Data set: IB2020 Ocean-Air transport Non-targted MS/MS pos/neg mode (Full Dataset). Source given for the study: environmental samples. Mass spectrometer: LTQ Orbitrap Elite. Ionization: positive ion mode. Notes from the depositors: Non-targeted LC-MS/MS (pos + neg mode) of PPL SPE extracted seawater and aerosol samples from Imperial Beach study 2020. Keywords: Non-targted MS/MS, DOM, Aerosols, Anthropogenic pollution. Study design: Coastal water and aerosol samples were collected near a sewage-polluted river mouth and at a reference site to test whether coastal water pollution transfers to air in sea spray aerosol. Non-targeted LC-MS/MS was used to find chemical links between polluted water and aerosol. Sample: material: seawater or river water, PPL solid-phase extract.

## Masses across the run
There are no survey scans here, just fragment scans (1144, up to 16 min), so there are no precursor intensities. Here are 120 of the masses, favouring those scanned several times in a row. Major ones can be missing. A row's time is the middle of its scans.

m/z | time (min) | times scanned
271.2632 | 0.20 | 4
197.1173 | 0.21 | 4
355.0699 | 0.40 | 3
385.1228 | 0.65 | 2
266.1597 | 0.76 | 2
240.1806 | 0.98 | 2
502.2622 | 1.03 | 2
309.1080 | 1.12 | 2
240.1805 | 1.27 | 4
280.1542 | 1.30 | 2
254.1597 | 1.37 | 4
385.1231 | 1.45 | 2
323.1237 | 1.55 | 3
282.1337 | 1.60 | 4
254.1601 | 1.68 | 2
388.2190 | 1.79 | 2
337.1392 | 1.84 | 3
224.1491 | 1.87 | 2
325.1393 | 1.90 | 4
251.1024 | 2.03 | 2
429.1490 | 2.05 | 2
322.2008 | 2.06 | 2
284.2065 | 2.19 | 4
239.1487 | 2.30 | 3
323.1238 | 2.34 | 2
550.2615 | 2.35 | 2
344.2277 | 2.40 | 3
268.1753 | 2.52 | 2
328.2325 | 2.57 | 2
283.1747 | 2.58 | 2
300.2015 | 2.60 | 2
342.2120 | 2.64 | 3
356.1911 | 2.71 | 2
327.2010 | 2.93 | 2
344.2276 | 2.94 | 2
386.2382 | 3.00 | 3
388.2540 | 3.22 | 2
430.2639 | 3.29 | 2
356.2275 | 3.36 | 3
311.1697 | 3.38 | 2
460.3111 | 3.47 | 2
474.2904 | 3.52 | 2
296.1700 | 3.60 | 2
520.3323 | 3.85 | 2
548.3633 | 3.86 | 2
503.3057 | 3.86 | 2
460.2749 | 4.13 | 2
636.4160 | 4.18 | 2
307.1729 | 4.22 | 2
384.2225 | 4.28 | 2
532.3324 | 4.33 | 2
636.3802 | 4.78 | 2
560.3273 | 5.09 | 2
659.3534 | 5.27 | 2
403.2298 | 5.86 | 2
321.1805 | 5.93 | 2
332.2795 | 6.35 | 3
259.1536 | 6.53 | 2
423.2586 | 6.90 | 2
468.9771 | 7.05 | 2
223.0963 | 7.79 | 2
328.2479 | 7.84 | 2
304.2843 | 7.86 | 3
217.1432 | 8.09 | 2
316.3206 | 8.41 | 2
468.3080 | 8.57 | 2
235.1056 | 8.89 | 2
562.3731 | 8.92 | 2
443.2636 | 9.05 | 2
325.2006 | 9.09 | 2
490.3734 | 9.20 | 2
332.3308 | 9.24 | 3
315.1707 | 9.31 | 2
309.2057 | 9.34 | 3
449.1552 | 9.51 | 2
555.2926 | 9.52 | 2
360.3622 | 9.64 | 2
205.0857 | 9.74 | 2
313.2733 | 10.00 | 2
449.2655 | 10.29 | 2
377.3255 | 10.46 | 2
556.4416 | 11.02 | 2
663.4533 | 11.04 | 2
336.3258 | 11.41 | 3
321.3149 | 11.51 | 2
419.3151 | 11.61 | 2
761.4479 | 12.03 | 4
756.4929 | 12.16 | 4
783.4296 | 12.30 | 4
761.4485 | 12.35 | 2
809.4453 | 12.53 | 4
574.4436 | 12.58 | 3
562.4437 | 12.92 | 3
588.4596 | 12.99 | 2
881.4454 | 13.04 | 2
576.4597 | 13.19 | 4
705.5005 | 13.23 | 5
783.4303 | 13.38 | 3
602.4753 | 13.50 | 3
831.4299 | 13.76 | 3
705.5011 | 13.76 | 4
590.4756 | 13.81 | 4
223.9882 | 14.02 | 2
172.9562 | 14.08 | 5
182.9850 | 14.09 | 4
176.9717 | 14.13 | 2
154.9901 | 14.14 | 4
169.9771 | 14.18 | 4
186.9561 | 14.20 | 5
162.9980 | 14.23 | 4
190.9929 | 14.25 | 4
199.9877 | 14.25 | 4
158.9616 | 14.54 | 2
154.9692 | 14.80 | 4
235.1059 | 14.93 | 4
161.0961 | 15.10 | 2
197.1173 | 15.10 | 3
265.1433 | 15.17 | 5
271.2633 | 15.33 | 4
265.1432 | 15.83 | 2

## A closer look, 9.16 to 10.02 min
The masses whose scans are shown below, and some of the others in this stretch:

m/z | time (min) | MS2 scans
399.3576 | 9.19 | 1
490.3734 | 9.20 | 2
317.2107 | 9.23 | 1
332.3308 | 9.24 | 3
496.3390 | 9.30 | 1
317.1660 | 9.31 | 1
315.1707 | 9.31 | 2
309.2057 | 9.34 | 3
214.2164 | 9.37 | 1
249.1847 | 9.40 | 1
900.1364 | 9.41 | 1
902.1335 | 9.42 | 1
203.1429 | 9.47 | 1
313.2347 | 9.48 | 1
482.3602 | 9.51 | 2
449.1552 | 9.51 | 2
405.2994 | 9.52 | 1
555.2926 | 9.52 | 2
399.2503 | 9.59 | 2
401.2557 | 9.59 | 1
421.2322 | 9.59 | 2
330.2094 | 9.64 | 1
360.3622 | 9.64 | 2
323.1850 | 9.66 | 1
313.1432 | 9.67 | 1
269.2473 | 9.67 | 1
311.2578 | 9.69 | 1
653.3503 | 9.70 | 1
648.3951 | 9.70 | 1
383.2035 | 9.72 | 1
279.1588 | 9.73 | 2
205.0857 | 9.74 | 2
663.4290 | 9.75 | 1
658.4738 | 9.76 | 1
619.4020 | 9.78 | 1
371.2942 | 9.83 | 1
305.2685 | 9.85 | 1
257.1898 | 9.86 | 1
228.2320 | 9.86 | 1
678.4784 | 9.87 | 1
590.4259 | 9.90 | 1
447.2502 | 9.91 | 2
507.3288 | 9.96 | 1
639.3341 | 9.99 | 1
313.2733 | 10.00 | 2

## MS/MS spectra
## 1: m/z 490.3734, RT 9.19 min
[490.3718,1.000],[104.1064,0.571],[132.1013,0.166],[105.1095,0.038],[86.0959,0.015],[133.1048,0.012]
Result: [M+H]+ of C26H51NO7; probably LDGCC 16:0, CCCCCCCCCCCCCCCC(=O)OCC(O)COC(OCC[N+](C)(C)C)C(=O)[O-] or a near isomer. Estimated probability 0.84.
Peaks: 104.1064: C5H14NO+; 132.1013: C6H14NO2+; 490.3718: C26H52NO7+ (precursor)

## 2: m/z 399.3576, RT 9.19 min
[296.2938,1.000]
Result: Ion C23H47N2O3+, likely [M+H]+ of C23H46N2O3; structure open. Estimated probability 0.83. Likely class: Carboxylic acids and derivatives. A better scan would help confirm this.
Peaks: 296.2938: C19H38NO+
Possible structures for C23H46N2O3 [M+H]+ (probability): pendecamaine, CCCCCCCCCCCCCCCC(=O)NCCC[N+](C)(C)CC(=O)[O-], p=32%; other, p=68%

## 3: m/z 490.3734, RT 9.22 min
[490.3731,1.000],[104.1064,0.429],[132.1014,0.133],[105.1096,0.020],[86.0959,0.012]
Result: [M+H]+ of C26H51NO7; probably LDGCC 16:0, CCCCCCCCCCCCCCCC(=O)OCC(O)COC(OCC[N+](C)(C)C)C(=O)[O-] or a near isomer. Estimated probability 0.84.
Peaks: 104.1064: C5H14NO+; 132.1014: C6H14NO2+; 490.3731: C26H52NO7+ (precursor)

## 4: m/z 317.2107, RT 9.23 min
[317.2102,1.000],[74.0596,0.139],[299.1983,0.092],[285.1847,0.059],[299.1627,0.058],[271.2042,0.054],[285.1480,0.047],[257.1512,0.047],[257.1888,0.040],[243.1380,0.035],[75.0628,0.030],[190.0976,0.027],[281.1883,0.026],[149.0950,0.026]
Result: Ion C20H29O3+, likely [M+H]+ of C20H28O3; structure open. Estimated probability 0.72.
Peaks: 149.0950: C10H13O+; 190.0976: C12H14O2+•; 257.1888: C18H25O+ loss of C2H4O2; 271.2042: C19H27O+ loss of CH2O2; 281.1883: C20H25O+ loss of 2 H2O; 299.1983: C20H27O2+ loss of H2O; 317.2102: C20H29O3+ (precursor)

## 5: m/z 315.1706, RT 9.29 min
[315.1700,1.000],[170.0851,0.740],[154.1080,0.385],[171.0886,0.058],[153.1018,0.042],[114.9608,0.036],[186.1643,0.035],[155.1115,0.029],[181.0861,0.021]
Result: By mass alone: 154.1080 C6H12N5+, 153.1018 C8H13N2O+. Formula: undetermined. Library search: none.

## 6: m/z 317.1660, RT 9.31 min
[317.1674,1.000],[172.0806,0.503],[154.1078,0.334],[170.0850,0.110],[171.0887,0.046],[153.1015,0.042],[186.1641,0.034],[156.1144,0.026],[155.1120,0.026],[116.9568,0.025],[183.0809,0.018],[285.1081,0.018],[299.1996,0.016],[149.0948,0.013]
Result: By mass alone: 154.1078 C6H12N5+, 153.1015 C8H13N2O+. Formula: undetermined. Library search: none.

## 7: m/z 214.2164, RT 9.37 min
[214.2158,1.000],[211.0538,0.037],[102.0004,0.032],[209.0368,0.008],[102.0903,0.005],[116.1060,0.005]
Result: Composition C13H28NO+; not identified further. A better scan would help confirm this.

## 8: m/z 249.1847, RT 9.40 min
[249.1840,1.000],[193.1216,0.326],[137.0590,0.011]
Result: Ion C16H25O2+, likely [M+H]+ of C16H24O2; structure open. Estimated probability 0.78.
Peaks: 193.1216: C12H17O2+ loss of C4H8; 249.1840: C16H25O2+ (precursor)
Possible structures for C16H24O2 [M+H]+ (probability): 3',5'-Bis(tert-butyl)-4'-hydroxyacetophenone, CC(=O)c1cc(C(C)(C)C)c(O)c(C(C)(C)C)c1, p=33%; other, p=67%

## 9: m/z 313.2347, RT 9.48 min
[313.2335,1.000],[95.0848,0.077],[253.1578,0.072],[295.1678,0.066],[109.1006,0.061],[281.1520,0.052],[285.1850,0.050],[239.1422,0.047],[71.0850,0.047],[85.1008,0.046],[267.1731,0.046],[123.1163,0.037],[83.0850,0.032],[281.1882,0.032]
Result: Best ion formula, uncertain: C16H34NaO4+. This ion alone may not settle the call.

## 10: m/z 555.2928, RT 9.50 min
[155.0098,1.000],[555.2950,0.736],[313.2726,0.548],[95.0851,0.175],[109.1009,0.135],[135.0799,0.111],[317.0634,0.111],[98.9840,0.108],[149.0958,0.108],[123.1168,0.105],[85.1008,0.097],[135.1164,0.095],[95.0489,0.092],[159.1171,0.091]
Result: By mass alone: 149.0958 C10H13O+, 135.1164 C10H15+, 135.0799 C9H11O+, 109.1009 C8H13+, 95.0851 C7H11+, 95.0489 C6H7O+, 85.1008 C6H13+. Formula: undetermined. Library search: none.

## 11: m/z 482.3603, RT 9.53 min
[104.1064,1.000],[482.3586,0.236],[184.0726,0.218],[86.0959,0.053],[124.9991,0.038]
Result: Probably LPC O-16:0, C24H52NO6P, as [M+H]+. Estimated probability 0.84.
Peaks: 86.0959: C5H12N+; 104.1064: C5H14NO+; 184.0726: C5H15NO4P+; 482.3586: C24H53NO6P+ (precursor)

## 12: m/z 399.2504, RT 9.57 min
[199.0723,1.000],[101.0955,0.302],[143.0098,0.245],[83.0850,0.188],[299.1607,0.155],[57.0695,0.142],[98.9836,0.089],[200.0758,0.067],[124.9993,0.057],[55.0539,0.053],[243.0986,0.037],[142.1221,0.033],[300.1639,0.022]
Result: Neutral formula C18H39O7P ([M+H]+); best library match Tri(butoxyethyl)phosphate, SMILES O=P(OCCOCCCC)(OCCOCCCC)OCCOCCCC.
Peaks: 57.0695: C4H9+; 83.0850: C6H11+; 98.9836: H4O4P+; 101.0955: C6H13O+; 124.9993: C2H6O4P+; 143.0098: C2H8O5P+; 199.0723: C6H16O5P+; 243.0986: C8H20O6P+; 299.1607: C12H28O6P+

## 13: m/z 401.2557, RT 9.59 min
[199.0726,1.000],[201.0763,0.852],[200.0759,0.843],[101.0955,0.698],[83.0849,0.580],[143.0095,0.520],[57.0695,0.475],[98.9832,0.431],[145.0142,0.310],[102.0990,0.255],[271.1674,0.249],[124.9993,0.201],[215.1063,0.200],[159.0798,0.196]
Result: By mass alone: 101.0955 C6H13O+, 83.0849 C6H11+, 57.0695 C4H9+. Formula: undetermined. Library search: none.

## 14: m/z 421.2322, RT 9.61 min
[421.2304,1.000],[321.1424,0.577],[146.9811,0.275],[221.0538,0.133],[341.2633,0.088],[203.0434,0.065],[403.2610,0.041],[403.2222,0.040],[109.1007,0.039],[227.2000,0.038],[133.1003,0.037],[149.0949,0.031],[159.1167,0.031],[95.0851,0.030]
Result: Comes out with scan 12, and the two masses fit one molecule, C18H39O7P, as [M+H]+ there and [M+Na]+ here. [M+Na]+ of C18H39O7P; probably Tri(butoxyethyl)phosphate, CCCCOCCOP(=O)(OCCOCCCC)OCCOCCCC or a near isomer. Estimated probability 0.86.
Peaks: 95.0851: C7H11+; 109.1007: C8H13+; 133.1003: C10H13+; 146.9811: C2H5NaO4P+; 149.0949: C10H13O+; 159.1167: C12H15+; 203.0434: C6H13NaO4P+; 221.0538: C6H15NaO5P+; 227.2000: C14H27O2+; 321.1424: C12H27NaO6P+; 421.2304: C18H39NaO7P+ (precursor)
Possible structures for C18H39O7P [M+Na]+ (probability): Tri(butoxyethyl)phosphate, CCCCOCCOP(=O)(OCCOCCCC)OCCOCCCC, p=44%; tris(6-hydroxyhexyl) phosphate, O=P(OCCCCCCO)(OCCCCCCO)OCCCCCCO, p=12%; tris[2-(2-methylpropoxy)ethyl] phosphate, CC(C)COCCOP(=O)(OCCOCC(C)C)OCCOCC(C)C, p=7%; other, p=37%

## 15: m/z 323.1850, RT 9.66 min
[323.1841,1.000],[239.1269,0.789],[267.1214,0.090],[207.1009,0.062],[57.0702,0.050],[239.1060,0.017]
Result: Best ion formula, uncertain: C18H27O5+. Estimated probability 0.80.
Peaks: 57.0702: C4H9+; 207.1009: C12H15O3+; 239.1269: C13H19O4+ loss of C5H8O; 267.1214: C14H19O5+ loss of C4H8; 323.1841: C18H27O5+ (precursor)
Possible structures for C18H26O5 [M+H]+ (probability): C=C1CC2(COC(=O)C(C)(C)C)CC1C(=O)CC2CC(=O)OC, p=6%; COC(=O)CCCC=CCC1=CC(OC2CCCCO2)CC1=O, p=4%; other, p=90%

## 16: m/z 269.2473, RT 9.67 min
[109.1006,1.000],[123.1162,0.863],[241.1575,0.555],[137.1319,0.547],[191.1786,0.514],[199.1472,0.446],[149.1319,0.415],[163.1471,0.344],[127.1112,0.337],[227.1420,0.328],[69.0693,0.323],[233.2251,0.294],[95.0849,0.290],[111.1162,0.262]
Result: Ion C17H33O2+, likely [M+H]+ of C17H32O2; structure open. Estimated probability 0.80.
Peaks: 69.0693: C5H9+; 95.0849: C7H11+; 109.1006: C8H13+; 111.1162: C8H15+; 123.1162: C9H15+; 127.1112: C8H15O+; 137.1319: C10H17+; 191.1786: C14H23+; 233.2251: C17H29+ loss of 2 H2O
Possible structures for C17H32O2 [M+H]+ (probability): CC(O)CC1C(C)(O)CCC2C(C)(C)CCCC21C, p=12%; CC1CC(C)(C)C2CCC(C)(O)C(CCO)C2(C)C1, p=3%; other, p=85%

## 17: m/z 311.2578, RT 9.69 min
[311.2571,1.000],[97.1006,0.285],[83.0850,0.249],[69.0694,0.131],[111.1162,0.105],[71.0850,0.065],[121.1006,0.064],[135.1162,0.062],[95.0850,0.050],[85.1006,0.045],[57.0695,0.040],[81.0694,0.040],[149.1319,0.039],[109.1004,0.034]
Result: Ion C19H35O3+, likely [M+H-H2O]+ of C19H36O4; structure open. Estimated probability 0.87. Likely class: Glycerolipids.
Peaks: 57.0695: C4H9+; 69.0694: C5H9+; 71.0850: C5H11+; 81.0694: C6H9+; 83.0850: C6H11+; 85.1006: C6H13+; 95.0850: C7H11+; 97.1006: C7H13+; 109.1004: C8H13+; 111.1162: C8H15+; 121.1006: C9H13+; 135.1162: C10H15+; 149.1319: C11H17+; 311.2571: C19H35O3+ (precursor)

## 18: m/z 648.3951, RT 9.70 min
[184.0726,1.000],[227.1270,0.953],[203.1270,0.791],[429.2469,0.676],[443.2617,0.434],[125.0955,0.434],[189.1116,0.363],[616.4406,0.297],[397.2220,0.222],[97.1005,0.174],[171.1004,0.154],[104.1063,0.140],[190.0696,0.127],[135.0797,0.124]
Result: By mass alone: 171.1004 C9H15O3+, 135.0797 C9H11O+, 125.0955 C8H13O+, 104.1063 C5H14NO+, 97.1005 C7H13+. Formula: undetermined. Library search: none.

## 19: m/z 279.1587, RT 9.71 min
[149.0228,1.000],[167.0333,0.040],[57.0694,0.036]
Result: Tentatively Dibutyl phthalate, CCCCOC(=O)c1ccccc1C(=O)OCCCC or a related isomer (C16H22O4, [M+H]+). Estimated probability 0.50.
Peaks: 149.0228: C8H5O3+; 167.0333: C8H7O4+

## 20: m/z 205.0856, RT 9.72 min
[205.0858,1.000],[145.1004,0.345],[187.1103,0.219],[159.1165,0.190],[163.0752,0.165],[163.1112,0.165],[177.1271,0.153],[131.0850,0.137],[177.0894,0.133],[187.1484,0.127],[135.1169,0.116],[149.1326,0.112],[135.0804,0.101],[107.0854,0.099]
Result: Composition C12H13O3+; not identified further. May be an in-source fragment.

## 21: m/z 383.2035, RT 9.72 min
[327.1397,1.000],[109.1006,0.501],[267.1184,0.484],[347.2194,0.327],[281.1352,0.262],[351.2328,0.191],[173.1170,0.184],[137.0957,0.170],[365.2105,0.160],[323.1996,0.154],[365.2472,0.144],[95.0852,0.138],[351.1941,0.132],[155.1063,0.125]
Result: Losses from the precursor: C4H8 to 327.1397. Candidate ion formulas, none certain: C24H31O2S+, score 0.71; C18H32NaO7+, score 0.13. If C24H31O2S+: assigned ions: 327.1397 C20H23O2S+, 323.1996 C22H27O2+, 281.1352 C19H21S+, 267.1184 C18H19S+, 155.1063 C9H15O2+, 137.0957 C9H13O+, 109.1006 C8H13+, 95.0852 C7H11+. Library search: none.

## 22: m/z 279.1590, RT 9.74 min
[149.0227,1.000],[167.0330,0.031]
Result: Tentatively Dibutyl phthalate, CCCCOC(=O)c1ccccc1C(=O)OCCCC or a related isomer (C16H22O4, [M+H]+). Estimated probability 0.50.
Peaks: 149.0227: C8H5O3+

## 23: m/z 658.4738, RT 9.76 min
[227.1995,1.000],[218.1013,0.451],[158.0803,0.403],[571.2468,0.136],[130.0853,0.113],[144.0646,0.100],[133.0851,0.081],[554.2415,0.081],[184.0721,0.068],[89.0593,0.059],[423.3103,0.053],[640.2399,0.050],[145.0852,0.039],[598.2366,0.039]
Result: Composition C32H68NO12+; not identified further. Estimated probability 0.95.
Peaks: 89.0593: C4H9O2+; 133.0851: C6H13O3+; 158.0803: C7H12NO3+; 218.1013: C9H16NO5+; 227.1995: C14H27O2+

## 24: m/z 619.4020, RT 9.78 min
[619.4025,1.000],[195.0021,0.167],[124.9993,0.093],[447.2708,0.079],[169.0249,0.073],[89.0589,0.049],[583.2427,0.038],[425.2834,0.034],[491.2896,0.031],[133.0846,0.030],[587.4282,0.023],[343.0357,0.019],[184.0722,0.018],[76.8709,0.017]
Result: Composition C30H60NaO11+; not identified further. This ion alone may not settle the call.

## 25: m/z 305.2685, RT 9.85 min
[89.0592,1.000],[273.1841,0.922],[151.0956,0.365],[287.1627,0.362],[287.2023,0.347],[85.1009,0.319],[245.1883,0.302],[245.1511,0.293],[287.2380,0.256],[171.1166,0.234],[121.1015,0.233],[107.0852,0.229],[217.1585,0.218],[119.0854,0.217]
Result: Composition C17H37O4+; not identified further. A better scan would help confirm this.

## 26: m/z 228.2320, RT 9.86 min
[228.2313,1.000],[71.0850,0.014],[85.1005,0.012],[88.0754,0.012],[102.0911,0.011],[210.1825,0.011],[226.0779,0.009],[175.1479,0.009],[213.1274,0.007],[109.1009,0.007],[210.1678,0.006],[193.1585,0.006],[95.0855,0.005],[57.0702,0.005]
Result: Ion C14H30NO+, likely [M+H]+ of C14H29NO; structure open. Estimated probability 0.96.
Peaks: 57.0702: C4H9+; 71.0850: C5H11+; 85.1005: C6H13+; 88.0754: C4H10NO+; 95.0855: C7H11+; 102.0911: C5H12NO+; 109.1009: C8H13+; 228.2313: C14H30NO+ (precursor)
Possible structures for C14H29NO [M+H]+ (probability): Tetradecanamide, CCCCCCCCCCCCCC(N)=O, p=25%; N-dodecylacetamide, CCCCCCCCCCCCNC(C)=O, p=10%; NN-Dimethyllauramide, CCCCCCCCCCCC(=O)N(C)C, p=4%; other, p=61%

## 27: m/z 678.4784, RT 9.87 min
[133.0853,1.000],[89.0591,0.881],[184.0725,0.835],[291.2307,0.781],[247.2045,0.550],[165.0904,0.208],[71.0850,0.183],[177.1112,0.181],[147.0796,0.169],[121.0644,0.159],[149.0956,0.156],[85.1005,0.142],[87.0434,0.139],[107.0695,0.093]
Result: By mass alone: 165.0904 C10H13O2+, 149.0956 C10H13O+, 133.0853 C6H13O3+, 121.0644 C8H9O+, 107.0695 C4H11O3+, 89.0591 C4H9O2+, 87.0434 C4H7O2+, 85.1005 C6H13+, 71.0850 C5H11+. Commonly read as 133.0853 (polyethylene glycol unit), 89.0591 (polyethylene glycol unit), though other structures fit. Formula: undetermined. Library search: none.

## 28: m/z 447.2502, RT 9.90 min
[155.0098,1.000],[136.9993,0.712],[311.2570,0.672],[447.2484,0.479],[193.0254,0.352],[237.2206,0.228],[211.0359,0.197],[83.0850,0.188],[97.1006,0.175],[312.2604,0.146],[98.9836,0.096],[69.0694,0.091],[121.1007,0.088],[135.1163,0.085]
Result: Best ion formula, uncertain: C22H40O7P+. Estimated probability 0.78.
Peaks: 69.0694: C5H9+; 83.0850: C6H11+; 97.1006: C7H13+; 98.9836: H4O4P+; 121.1007: C9H13+; 135.1163: C10H15+; 136.9993: C3H6O4P+; 155.0098: C3H8O5P+; 193.0254: C6H10O5P+; 211.0359: C6H12O6P+; 237.2206: C16H29O+; 311.2570: C19H35O3+; 447.2484: C22H40O7P+ (precursor)

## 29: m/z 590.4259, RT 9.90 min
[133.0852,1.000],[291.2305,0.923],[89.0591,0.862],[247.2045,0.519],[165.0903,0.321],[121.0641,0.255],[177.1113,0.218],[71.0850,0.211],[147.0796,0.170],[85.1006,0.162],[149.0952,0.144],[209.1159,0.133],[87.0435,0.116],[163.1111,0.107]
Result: Tentatively CCCCCCCCCc1ccc(OCCOCCOCCOCCOCCOCCOCCOCCO)cc1 or a related isomer (C31H56O9, [M+NH4]+). Estimated probability 0.52.
Peaks: 71.0850: C5H11+; 85.1006: C6H13+; 87.0435: C4H7O2+; 121.0641: C8H9O+; 147.0796: C10H11O+; 149.0952: C10H13O+; 163.1111: C11H15O+; 165.0903: C10H13O2+; 209.1159: C12H17O3+; 247.2045: C17H27O+; 291.2305: C19H31O2+
Possible structures for C31H56O9 [M+NH4]+ (probability): CCCCCCCCCc1ccc(OCCOCCOCCOCCOCCOCCOCCOCCO)cc1, p=30%; CCCCCCC(C)(C)c1ccc(OCCOCCOCCOCCOCCOCCOCCOCCO)cc1, p=20%; other, p=50%

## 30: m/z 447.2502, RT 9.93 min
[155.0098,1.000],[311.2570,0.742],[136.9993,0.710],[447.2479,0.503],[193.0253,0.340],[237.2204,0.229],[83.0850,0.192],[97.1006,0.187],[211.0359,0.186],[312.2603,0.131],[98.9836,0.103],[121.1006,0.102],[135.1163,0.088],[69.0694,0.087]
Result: Best ion formula, uncertain: C22H40O7P+. A better scan would help confirm this. Estimated probability 0.76.
Peaks: 69.0694: C5H9+; 83.0850: C6H11+; 97.1006: C7H13+; 98.9836: H4O4P+; 121.1006: C9H13+; 135.1163: C10H15+; 136.9993: C3H6O4P+; 155.0098: C3H8O5P+; 193.0253: C6H10O5P+; 211.0359: C6H12O6P+; 237.2204: C16H29O+; 311.2570: C19H35O3+; 447.2479: C22H40O7P+ (precursor)

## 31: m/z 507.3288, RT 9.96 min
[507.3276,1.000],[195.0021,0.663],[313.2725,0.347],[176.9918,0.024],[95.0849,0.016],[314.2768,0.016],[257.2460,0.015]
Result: Composition C27H48NaO7+; not identified further. This ion alone may not settle the call.

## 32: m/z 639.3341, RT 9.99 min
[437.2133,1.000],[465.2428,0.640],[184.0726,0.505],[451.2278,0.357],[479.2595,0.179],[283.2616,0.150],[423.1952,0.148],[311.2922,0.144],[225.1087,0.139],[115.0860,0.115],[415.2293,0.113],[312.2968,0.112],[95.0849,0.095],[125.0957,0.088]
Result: By mass alone: 125.0957 C8H13O+, 115.0860 C5H11N2O+, 95.0849 C7H11+. Formula: undetermined. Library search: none.

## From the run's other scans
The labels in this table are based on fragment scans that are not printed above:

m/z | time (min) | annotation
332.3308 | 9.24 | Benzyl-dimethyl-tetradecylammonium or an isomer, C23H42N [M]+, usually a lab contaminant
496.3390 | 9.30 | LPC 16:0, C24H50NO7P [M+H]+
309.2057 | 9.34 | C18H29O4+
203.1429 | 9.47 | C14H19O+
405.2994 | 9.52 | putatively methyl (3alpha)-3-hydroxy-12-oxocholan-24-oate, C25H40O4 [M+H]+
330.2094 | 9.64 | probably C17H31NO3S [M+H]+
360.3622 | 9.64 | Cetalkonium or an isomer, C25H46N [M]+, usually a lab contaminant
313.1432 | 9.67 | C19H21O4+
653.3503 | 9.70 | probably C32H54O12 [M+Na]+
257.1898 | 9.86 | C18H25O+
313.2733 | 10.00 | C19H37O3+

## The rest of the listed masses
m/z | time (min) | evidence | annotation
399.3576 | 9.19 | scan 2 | probably C23H46N2O3 [M+H]+
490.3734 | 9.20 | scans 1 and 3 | likely LDGCC 16:0 or an isomer, C26H51NO7 [M+H]+
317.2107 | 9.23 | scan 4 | probably C20H28O3 [M+H]+
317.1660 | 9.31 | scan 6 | unknown
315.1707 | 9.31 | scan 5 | unknown
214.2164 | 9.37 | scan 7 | probably C13H28NO+
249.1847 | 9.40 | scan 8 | probably C16H24O2 [M+H]+
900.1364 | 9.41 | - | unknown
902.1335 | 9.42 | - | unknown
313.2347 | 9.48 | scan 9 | tentatively C16H34NaO4+
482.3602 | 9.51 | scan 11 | likely LPC O-16:0, C24H52NO6P [M+H]+
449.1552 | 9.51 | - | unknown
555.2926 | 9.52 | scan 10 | unknown
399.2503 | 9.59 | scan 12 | putatively Tri(butoxyethyl)phosphate, C18H39O7P [M+H]+, usually a lab contaminant
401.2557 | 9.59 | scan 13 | unknown
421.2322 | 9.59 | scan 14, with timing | probably [M+Na]+ of the molecule that gives 399.2503 (putatively Tri(butoxyethyl)phosphate), usually a lab contaminant
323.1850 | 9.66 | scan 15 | tentatively C18H27O5+
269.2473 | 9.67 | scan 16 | probably C17H32O2 [M+H]+
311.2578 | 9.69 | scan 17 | probably C19H36O4 [M+H-H2O]+
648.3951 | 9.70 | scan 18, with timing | probably [M+NH4]+ of the molecule that gives 653.3503 (C32H54O12)
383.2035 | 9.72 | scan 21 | unknown
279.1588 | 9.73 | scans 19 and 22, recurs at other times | tentatively Dibutyl phthalate or an isomer, C16H22O4 [M+H]+, usually a lab contaminant (perhaps background, or a peak's tail)
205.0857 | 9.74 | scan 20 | probably C12H13O3+
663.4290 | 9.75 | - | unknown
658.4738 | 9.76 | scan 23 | C32H68NO12+
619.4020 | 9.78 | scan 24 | probably C30H60NaO11+
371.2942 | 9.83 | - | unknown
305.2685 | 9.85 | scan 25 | probably C17H37O4+
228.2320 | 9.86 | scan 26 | probably C14H29NO [M+H]+
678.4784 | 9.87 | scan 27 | unknown
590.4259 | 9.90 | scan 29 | tentatively CCCCCCCCCc1ccc(OCCOCCOCCOCCOCCOCCOCCOCCO)cc1 or an isomer, C31H56O9 [M+NH4]+, usually a lab contaminant
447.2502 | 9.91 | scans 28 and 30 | tentatively C22H40O7P+
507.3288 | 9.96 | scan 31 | probably C27H48NaO7+
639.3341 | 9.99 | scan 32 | unknown

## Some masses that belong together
- At 9.59 min, 2 masses probably come from one molecule, putatively Tri(butoxyethyl)phosphate (C18H39O7P), usually a lab contaminant: 399.2503 [M+H]+ and 421.2322 [M+Na]+.
- At 9.70 min, 2 masses probably come from one molecule, C32H54O12: 653.3503 [M+Na]+ and 648.3951 [M+NH4]+.